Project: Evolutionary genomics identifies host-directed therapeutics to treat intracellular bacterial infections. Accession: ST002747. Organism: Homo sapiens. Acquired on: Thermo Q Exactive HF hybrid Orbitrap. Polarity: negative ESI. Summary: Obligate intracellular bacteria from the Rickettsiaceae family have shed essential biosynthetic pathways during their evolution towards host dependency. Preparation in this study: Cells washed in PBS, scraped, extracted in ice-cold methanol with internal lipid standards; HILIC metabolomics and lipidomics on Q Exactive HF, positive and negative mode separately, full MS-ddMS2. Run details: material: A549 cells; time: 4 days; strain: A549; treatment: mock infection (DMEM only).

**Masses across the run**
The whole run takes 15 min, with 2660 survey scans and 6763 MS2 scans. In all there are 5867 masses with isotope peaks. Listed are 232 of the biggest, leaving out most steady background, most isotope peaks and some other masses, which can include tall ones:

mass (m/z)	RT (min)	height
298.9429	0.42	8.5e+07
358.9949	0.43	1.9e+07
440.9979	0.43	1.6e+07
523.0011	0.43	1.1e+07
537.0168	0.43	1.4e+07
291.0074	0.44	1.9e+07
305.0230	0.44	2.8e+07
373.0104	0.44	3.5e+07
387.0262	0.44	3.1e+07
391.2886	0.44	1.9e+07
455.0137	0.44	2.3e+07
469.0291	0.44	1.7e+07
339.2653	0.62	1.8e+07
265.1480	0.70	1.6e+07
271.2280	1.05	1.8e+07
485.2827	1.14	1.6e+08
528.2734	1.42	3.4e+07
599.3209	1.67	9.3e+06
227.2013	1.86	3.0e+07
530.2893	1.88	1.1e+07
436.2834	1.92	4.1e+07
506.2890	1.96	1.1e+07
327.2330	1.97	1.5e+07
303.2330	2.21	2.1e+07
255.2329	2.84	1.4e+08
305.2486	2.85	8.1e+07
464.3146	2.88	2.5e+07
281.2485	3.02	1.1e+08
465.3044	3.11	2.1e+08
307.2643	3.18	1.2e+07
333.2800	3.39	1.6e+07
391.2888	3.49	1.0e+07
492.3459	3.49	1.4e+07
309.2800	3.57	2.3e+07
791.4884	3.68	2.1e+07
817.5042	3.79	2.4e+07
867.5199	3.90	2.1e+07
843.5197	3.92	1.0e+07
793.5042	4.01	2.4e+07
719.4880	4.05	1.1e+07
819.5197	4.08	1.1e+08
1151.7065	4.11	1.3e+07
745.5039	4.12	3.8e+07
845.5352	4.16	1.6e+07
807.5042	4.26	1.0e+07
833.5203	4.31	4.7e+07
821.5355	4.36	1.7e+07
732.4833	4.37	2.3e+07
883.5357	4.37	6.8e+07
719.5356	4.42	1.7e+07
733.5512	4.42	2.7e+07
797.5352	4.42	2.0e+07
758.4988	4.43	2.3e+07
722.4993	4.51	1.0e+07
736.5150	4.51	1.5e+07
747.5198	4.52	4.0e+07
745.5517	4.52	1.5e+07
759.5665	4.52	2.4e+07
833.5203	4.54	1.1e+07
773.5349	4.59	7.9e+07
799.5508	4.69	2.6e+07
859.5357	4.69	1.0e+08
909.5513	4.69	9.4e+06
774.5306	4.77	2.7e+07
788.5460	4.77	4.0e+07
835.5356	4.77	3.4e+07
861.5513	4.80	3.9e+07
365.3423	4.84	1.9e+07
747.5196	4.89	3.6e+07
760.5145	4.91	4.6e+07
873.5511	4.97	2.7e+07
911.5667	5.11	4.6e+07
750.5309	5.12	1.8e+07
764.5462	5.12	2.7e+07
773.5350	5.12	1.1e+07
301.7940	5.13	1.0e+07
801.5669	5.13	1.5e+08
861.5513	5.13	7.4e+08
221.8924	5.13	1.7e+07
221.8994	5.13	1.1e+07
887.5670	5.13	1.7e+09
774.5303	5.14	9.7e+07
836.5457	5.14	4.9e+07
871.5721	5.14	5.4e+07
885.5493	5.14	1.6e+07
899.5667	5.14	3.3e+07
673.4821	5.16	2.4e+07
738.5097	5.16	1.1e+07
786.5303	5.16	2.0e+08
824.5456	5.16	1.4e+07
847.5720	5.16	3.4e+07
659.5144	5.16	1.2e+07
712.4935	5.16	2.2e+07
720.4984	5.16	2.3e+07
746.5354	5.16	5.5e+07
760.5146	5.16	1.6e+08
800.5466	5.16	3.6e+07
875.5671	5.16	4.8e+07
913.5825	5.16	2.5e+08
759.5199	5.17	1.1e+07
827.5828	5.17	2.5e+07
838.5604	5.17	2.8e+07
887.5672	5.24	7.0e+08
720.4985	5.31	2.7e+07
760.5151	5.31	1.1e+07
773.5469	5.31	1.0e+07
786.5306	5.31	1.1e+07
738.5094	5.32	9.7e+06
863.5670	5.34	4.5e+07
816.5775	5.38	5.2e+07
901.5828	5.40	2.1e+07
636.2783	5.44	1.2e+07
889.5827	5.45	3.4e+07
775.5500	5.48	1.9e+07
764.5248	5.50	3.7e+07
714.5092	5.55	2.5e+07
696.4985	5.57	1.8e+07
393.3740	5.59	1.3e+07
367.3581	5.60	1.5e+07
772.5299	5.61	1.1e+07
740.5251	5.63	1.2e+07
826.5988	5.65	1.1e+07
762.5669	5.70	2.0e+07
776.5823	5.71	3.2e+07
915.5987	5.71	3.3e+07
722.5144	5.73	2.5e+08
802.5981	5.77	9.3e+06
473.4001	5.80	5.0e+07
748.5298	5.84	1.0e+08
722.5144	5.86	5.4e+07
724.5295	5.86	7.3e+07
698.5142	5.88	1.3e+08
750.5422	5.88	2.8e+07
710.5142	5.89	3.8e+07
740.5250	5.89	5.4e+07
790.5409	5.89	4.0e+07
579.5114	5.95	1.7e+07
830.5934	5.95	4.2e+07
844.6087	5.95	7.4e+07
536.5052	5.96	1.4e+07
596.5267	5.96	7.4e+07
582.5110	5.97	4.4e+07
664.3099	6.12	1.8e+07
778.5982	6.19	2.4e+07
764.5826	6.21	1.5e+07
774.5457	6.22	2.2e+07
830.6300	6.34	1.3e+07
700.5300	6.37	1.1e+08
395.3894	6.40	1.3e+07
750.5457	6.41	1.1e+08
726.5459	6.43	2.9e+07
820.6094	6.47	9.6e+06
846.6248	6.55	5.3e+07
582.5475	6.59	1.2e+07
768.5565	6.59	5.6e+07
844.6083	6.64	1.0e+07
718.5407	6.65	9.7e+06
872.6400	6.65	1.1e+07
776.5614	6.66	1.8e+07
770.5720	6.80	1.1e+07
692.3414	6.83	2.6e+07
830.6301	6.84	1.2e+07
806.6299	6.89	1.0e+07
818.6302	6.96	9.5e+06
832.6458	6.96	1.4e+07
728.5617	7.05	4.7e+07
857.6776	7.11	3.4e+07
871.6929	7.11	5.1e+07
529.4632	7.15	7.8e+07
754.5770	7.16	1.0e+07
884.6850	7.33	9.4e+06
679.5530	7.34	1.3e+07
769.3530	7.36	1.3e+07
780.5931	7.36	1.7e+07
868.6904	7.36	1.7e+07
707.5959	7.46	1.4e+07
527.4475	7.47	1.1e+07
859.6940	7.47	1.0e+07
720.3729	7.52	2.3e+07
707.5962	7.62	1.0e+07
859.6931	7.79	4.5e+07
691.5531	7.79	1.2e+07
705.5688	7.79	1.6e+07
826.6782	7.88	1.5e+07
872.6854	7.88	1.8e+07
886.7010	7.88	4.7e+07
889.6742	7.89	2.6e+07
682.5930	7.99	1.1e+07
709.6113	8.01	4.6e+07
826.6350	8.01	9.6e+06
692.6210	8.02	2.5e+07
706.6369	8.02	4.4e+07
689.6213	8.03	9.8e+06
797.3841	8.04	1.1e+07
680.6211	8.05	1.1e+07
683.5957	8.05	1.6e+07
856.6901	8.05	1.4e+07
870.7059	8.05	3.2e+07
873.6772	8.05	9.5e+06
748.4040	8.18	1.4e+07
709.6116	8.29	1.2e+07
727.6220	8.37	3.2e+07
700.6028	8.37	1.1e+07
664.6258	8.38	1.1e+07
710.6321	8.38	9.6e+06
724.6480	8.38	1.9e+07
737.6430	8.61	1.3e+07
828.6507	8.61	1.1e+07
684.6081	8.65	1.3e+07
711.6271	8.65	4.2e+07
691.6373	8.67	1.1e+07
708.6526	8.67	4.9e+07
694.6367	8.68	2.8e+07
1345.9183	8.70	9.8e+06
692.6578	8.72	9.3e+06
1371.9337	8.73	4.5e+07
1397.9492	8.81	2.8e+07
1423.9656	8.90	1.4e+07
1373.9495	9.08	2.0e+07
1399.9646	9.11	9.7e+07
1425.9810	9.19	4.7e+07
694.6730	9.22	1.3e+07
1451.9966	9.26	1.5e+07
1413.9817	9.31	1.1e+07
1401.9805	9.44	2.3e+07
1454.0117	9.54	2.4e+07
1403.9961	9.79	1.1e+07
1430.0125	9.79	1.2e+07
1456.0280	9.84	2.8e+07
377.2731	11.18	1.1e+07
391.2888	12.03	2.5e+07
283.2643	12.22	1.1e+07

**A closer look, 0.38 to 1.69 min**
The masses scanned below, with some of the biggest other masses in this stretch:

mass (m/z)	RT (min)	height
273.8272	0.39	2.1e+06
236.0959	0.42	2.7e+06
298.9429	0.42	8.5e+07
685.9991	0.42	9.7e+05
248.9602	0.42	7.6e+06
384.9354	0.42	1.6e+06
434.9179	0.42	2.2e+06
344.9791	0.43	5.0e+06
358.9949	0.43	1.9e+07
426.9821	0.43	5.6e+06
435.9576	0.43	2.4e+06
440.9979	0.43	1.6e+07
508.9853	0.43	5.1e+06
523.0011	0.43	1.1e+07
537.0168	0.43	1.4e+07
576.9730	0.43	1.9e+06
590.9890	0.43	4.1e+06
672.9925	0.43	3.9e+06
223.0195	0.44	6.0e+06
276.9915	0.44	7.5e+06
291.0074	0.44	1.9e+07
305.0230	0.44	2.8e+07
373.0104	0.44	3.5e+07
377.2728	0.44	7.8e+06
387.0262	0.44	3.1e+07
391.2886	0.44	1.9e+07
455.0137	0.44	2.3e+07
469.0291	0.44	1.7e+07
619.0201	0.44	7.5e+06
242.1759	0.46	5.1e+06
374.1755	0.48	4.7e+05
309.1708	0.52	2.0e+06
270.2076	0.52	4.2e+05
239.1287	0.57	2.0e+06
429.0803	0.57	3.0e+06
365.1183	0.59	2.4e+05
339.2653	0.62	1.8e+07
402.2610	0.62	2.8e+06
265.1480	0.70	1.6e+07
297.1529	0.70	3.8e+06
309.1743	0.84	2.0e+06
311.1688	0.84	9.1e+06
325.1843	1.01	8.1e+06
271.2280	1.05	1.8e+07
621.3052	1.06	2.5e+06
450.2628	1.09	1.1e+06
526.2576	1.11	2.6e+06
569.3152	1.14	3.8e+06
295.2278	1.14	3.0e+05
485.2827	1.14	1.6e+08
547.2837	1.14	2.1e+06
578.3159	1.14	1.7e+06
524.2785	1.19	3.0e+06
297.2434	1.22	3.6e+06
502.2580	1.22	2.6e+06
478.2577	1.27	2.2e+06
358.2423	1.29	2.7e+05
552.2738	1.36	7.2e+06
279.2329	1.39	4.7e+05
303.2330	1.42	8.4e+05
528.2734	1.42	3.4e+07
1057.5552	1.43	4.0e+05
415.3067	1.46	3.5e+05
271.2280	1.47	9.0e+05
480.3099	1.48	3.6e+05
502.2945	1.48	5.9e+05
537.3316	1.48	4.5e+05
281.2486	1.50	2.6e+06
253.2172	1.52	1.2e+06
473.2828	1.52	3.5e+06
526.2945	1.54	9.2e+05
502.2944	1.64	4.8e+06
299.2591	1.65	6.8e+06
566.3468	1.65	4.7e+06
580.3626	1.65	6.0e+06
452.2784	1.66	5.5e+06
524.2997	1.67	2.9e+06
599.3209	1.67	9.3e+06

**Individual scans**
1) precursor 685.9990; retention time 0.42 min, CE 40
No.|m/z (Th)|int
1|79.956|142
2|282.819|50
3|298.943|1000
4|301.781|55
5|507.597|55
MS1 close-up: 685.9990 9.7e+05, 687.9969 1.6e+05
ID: Reads as inorganic or metal-containing ion.

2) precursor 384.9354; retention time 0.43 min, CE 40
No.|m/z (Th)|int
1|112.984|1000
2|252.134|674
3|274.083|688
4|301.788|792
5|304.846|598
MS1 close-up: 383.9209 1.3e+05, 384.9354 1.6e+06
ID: Reads as inorganic or metal-containing ion.

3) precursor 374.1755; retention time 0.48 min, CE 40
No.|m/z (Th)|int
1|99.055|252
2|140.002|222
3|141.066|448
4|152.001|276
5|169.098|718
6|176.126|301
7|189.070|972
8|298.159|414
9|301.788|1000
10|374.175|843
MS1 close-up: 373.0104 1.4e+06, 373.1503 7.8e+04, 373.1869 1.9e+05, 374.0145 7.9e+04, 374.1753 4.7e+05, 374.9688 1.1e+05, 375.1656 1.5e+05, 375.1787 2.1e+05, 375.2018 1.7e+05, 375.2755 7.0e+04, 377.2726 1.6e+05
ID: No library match. Formula: undetermined.

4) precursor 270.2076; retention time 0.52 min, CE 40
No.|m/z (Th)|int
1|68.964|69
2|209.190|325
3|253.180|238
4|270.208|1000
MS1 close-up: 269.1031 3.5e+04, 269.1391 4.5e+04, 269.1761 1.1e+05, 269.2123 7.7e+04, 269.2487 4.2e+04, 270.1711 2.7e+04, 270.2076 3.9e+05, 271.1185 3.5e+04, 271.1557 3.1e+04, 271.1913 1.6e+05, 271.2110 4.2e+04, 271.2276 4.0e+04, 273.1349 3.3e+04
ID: The ion is C15H28NO3-.
Assigned peaks: 209.190 C14H25O- loss of CH3NO2; 253.180 C15H25O3- loss of NH3; 270.208 C15H28NO3- precursor

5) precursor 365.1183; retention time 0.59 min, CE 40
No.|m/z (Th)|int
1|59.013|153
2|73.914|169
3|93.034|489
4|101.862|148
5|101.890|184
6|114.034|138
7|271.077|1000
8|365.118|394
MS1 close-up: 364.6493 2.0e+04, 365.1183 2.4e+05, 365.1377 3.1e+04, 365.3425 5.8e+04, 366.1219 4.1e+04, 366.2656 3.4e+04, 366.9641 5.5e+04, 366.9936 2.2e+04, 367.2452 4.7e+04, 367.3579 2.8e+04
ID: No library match. Candidate ion formulas, none certain: C20H18ClN4O- 0.52. The first would be C20H19ClN4O as [M-H]-.

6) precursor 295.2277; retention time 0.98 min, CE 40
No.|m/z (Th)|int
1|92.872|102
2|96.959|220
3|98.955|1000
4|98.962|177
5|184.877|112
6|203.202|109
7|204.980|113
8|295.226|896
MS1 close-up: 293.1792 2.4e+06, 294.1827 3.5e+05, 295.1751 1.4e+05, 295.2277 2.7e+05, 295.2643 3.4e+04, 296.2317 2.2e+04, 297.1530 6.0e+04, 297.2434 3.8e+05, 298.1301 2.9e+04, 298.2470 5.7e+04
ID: Best ion formula, uncertain: C18H31O3-. This scan alone may not settle the call.

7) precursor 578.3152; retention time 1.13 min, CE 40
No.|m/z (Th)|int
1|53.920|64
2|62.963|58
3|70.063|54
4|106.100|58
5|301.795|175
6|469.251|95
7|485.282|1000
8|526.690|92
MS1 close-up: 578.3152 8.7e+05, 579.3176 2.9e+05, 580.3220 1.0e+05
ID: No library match. Formula: undetermined.

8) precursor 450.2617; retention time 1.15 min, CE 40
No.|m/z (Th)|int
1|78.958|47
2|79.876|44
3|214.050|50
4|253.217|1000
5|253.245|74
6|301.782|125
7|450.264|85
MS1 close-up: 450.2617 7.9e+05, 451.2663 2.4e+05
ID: Lipid: LPE 16:1 (C21H42NO7P, [M-H]-). The chain is known only by its carbons and double bonds.
Assigned peaks: 253.217 C16H29O2- loss of C5H12NO5P; 450.264 C21H41NO7P- precursor

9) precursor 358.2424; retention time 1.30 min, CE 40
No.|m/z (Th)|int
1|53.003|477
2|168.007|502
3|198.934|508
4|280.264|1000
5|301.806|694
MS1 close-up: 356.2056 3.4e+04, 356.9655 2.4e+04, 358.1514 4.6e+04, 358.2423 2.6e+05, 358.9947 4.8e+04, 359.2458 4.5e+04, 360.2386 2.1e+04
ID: Best ion formula, uncertain: C19H36NO3S-. Much of the strong signal is not assigned to this ion.

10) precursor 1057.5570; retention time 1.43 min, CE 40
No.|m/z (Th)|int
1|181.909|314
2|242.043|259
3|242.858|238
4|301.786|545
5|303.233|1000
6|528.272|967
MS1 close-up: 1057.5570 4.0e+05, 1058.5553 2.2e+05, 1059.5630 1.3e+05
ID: Best ion formula, uncertain: C52H87N2O16P2-. Another ion of the same compound would help confirm this. Much of the strong signal is not assigned to this ion.

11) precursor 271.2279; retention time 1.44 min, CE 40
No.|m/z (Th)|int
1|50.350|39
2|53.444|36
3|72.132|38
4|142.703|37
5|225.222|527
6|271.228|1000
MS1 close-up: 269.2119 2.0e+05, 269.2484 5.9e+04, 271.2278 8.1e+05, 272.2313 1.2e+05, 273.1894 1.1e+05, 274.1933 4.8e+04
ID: The ion is C16H31O3-. This scan alone may not settle the call.
Assigned peaks: 225.222 C15H29O- loss of CH2O2; 271.228 C16H31O3- precursor

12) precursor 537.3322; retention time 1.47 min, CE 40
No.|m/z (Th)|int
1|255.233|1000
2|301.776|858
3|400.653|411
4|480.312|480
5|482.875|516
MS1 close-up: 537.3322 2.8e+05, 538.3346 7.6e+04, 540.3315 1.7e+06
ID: Best ion formula, uncertain: C25H50N2O8P-. This scan alone may not settle the call. Much of the strong signal is not assigned to this ion.

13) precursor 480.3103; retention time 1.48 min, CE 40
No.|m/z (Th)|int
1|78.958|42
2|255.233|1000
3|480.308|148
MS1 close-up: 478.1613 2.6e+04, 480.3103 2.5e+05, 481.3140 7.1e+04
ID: Ion C23H47NO7P-, likely [M-H]- of C23H48NO7P; structure open.
Ranked candidates for C23H48NO7P [M-H]-: CCCCCCCCCCCCCCCC(=O)OCC(O)COP(=O)(O)OCCN(C)C: 35%; CCCCCCCCCCCCCCCC(=O)OC(COCC)COP(=O)(O)OCCN: 8%; something else: 57%
Assigned peaks: 78.958 O3P-; 255.233 C16H31O2-; 480.308 C23H47NO7P- precursor

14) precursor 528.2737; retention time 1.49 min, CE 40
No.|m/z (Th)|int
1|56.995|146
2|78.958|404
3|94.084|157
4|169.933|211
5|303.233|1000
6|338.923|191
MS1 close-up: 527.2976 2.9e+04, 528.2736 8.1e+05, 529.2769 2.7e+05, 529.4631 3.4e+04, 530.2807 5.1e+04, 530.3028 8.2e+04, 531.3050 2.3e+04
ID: Ion C26H43NO8P-, likely [M-H]- of C26H44NO8P; structure open. This scan alone may not settle the call.
Ranked candidates for C26H44NO8P [M-H]-: CCCCCC=CCC=CCC=CCC=CCCCC(=O)OC(COC=O)COP(=O)(O)OCCN (in silico): 9%; CCCCCC=CCC=CCC=CCC=CCCCC(=O)OCC(COP(=O)(O)OCCN)OC=O (in silico): 4%; something else: 87%
Assigned peaks: 78.958 O3P-; 303.233 C20H31O2-

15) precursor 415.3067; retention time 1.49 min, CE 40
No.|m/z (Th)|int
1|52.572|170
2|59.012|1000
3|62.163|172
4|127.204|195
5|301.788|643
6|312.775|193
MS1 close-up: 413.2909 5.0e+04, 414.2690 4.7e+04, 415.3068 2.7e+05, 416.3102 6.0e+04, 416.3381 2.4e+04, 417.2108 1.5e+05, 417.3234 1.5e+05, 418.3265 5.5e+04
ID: Best ion formula, uncertain: C23H43O6-. This scan alone may not settle the call. Much of the strong signal is not assigned to this ion.

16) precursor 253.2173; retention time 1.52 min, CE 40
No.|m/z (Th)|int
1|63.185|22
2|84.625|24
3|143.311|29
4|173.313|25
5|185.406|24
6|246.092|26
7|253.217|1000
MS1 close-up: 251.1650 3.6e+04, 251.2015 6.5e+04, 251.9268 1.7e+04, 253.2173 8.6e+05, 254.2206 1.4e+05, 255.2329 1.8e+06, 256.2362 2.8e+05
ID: Best ion formula, uncertain: C16H29O2-. This scan alone may not settle the call.

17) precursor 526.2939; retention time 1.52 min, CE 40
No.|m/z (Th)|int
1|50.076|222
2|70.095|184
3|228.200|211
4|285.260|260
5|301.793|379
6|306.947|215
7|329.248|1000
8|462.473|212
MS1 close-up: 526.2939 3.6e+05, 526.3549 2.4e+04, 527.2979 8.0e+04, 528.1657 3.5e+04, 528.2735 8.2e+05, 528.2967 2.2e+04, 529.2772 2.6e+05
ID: Best ion formula, uncertain: C27H45NO7P-. This scan alone may not settle the call.

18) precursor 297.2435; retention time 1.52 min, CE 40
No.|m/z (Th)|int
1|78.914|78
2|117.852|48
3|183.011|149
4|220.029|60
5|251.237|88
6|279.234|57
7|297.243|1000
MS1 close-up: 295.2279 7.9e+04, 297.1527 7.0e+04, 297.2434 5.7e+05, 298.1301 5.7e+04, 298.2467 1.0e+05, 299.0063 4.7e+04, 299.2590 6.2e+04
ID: Best ion formula, uncertain: C18H33O3-.

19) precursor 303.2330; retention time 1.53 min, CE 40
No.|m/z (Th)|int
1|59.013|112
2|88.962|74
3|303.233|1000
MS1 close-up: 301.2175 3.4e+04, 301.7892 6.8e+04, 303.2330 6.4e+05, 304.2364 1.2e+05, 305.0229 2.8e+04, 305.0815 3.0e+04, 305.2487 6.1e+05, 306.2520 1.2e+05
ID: Best ion formula, uncertain: C20H31O2-. This scan alone may not settle the call.

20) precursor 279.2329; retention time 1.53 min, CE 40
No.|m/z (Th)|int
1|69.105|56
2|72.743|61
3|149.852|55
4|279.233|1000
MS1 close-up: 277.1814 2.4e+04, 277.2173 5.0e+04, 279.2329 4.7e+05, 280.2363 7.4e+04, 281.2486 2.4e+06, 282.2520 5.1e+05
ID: Best ion formula, uncertain: C18H31O2-. This scan alone may not settle the call.

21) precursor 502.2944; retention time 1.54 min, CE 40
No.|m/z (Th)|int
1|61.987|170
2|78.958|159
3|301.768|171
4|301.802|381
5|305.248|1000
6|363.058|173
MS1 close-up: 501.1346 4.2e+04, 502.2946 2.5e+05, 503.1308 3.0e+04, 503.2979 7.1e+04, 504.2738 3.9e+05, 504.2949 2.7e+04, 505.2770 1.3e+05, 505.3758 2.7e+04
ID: Best ion formula, uncertain: C25H45NO7P-. This scan alone may not settle the call.
Assigned peaks: 78.958 O3P-; 305.248 C20H33O2- loss of C5H12NO5P

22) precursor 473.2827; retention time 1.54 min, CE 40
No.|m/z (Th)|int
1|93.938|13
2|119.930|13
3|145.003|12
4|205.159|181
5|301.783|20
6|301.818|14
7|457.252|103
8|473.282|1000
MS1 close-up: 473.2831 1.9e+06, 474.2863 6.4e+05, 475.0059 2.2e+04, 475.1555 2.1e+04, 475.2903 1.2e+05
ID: Best ion formula, uncertain: C28H42O4P-. This scan alone may not settle the call.
Ranked candidates for C28H43O4P [M-H]-: CC(C)(C)CC(C)(C)c1ccc(OP(=O)(O)Oc2ccc(C(C)(C)CC(C)(C)C)cc2)cc1: 25%; bis(4-octylphenyl) hydrogen phosphate, CCCCCCCCc1ccc(OP(=O)(O)Oc2ccc(CCCCCCCC)cc2)cc1: 7%; bis(2,4-ditert-butylphenyl) hydrogen phosphate, CC(C)(C)c1ccc(OP(=O)(O)Oc2ccc(C(C)(C)C)cc2C(C)(C)C)c(C(C)(C)C)c1: 5%; bis(2,3-dibutylphenyl) hydrogen phosphate, CCCCc1cccc(OP(=O)(O)Oc2cccc(CCCC)c2CCCC)c1CCCC: 4%; something else: 59%
Assigned peaks: 205.159 C14H21O-; 457.252 C27H38O4P- loss of CH4; 473.282 C28H42O4P- precursor

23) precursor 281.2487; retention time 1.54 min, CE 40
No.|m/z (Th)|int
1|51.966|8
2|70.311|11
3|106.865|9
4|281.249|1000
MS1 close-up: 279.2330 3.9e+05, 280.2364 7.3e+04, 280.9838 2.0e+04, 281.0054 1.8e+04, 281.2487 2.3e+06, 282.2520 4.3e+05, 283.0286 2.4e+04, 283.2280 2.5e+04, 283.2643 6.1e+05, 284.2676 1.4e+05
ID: Best ion formula, uncertain: C18H33O2-. This scan alone may not settle the call.

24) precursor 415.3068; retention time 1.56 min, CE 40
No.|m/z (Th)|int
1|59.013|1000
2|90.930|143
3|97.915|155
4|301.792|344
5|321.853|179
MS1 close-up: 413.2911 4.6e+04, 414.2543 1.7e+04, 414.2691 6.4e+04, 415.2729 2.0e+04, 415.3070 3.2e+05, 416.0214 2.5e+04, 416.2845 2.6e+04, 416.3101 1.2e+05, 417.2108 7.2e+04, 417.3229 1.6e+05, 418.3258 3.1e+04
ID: Best ion formula, uncertain: C23H43O6-. This scan alone may not settle the call.

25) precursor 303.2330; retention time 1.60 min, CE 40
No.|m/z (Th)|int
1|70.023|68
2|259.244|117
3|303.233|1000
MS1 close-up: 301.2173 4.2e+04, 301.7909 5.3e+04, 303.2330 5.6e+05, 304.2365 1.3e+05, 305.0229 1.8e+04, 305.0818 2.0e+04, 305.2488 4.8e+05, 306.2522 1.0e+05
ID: Ion C20H31O2-, likely [M-H]- of C20H32O2; structure open. This scan alone may not settle the call.
Assigned peaks: 259.244 C19H31- loss of CO2; 303.233 C20H31O2- precursor

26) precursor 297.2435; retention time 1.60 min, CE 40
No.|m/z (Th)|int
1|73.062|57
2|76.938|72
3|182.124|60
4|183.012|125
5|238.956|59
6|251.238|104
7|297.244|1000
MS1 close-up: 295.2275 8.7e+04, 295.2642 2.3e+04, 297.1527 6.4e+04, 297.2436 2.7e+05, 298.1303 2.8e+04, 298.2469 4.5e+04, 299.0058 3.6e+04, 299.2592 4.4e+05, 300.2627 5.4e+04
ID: Best ion formula, uncertain: C18H33O3-. This scan alone may not settle the call.

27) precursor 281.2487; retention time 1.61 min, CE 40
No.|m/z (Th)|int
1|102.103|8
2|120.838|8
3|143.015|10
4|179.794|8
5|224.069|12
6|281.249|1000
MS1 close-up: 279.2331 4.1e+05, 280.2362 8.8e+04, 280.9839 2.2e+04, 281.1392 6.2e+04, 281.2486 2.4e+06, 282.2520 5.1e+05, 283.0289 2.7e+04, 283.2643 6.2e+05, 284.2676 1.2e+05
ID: Best ion formula, uncertain: C18H33O2-. This scan alone may not settle the call.

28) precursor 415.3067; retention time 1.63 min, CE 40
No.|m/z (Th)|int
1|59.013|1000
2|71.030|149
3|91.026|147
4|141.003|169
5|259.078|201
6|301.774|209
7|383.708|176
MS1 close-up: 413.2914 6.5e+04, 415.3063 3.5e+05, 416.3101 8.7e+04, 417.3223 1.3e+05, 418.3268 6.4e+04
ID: Best ion formula, uncertain: C23H43O6-. This scan alone may not settle the call. Much of the strong signal is not assigned to this ion.

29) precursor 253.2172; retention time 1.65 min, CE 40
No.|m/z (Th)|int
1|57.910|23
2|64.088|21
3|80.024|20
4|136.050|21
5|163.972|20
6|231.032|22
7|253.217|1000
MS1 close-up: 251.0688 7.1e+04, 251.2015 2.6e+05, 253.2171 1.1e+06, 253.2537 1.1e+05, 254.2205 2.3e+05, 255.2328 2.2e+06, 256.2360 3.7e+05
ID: Best ion formula, uncertain: C16H29O2-. This scan alone may not settle the call.

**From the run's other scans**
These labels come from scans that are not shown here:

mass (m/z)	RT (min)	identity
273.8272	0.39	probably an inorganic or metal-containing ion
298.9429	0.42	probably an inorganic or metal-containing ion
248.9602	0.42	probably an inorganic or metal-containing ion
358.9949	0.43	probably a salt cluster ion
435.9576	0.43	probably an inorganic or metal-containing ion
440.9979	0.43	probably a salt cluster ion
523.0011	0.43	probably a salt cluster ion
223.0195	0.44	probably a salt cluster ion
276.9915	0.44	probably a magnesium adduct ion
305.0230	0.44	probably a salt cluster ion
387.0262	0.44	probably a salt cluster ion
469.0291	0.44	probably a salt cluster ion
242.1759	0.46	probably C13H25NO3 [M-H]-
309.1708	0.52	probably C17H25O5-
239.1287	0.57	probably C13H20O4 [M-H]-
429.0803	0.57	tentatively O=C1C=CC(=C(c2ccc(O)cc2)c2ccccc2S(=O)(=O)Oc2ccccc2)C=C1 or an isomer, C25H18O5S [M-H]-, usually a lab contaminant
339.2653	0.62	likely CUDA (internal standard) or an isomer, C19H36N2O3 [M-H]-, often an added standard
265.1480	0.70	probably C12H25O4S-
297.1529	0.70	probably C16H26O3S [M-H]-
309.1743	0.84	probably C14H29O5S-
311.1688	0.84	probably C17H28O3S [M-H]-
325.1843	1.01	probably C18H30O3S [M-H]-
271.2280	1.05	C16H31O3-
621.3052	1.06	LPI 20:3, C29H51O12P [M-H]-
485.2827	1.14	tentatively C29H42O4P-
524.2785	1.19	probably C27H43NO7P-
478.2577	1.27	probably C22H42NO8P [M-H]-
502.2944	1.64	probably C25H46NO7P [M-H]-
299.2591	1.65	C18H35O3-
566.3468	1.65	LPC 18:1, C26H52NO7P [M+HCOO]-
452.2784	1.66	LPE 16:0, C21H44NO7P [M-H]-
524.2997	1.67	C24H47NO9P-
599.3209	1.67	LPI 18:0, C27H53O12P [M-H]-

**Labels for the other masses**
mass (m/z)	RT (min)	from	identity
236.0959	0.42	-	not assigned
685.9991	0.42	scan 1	probably an inorganic or metal-containing ion
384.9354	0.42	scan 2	probably an inorganic or metal-containing ion
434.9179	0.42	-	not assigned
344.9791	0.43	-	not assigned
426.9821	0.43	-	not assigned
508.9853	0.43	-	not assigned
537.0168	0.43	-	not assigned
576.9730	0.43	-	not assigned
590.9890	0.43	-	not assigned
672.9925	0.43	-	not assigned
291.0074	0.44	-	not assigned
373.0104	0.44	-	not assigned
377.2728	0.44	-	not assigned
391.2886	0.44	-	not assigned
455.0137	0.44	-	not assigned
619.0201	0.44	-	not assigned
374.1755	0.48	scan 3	not assigned
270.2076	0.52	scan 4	C15H28NO3-
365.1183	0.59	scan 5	not assigned
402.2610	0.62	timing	probably [M+NO3]- of the molecule that gives 339.2653 (likely CUDA (internal standard) or an isomer), often an added standard
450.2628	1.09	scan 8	LPE 16:1, C21H42NO7P [M-H]-
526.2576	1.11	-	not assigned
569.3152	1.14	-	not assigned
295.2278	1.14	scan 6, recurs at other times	tentatively C18H31O3- (perhaps background, or a peak's tail)
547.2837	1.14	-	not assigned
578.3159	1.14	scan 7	not assigned
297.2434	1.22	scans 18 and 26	tentatively C18H33O3-
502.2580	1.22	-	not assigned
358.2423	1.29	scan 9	tentatively C19H36NO3S- (the spectrum may be mixed)
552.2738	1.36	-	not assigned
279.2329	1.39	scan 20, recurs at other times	tentatively C18H31O2- (perhaps background, or a peak's tail)
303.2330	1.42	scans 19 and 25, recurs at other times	probably C20H32O2 [M-H]- (perhaps background, or a peak's tail)
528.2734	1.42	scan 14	probably C26H44NO8P [M-H]-
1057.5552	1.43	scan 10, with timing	probably [2M-H]- of the molecule that gives 528.2734 (C26H44NO8P)
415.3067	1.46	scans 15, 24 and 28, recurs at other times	tentatively C23H43O6- (the spectrum may be mixed) (perhaps background, or a peak's tail)
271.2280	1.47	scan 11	probably C16H31O3-
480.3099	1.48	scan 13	probably C23H48NO7P [M-H]-
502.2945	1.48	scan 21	tentatively C25H45NO7P-
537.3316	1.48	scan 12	tentatively C25H50N2O8P- (the spectrum may be mixed)
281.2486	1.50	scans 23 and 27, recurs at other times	tentatively C18H33O2- (perhaps background, or a peak's tail)
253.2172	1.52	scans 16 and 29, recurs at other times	tentatively C16H29O2- (perhaps background, or a peak's tail)
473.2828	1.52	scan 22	tentatively C28H42O4P-
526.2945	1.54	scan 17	tentatively C27H45NO7P-
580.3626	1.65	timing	probably [M+CH3COO]- of the molecule that gives 566.3468 (LPC 18:1)

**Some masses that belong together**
- At 0.62 min, 2 masses probably come from one molecule, likely CUDA (internal standard) or an isomer (C19H36N2O3), often an added standard: 339.2653 [M-H]- and 402.2610 [M+NO3]-.
- At 1.42 min, 2 masses probably come from one molecule, C26H44NO8P: 528.2734 [M-H]- and 1057.5552 [2M-H]-.
- At 1.65 min, 2 masses probably come from one molecule, LPC 18:1 (C26H52NO7P): 566.3468 [M+HCOO]- and 580.3626 [M+CH3COO]-.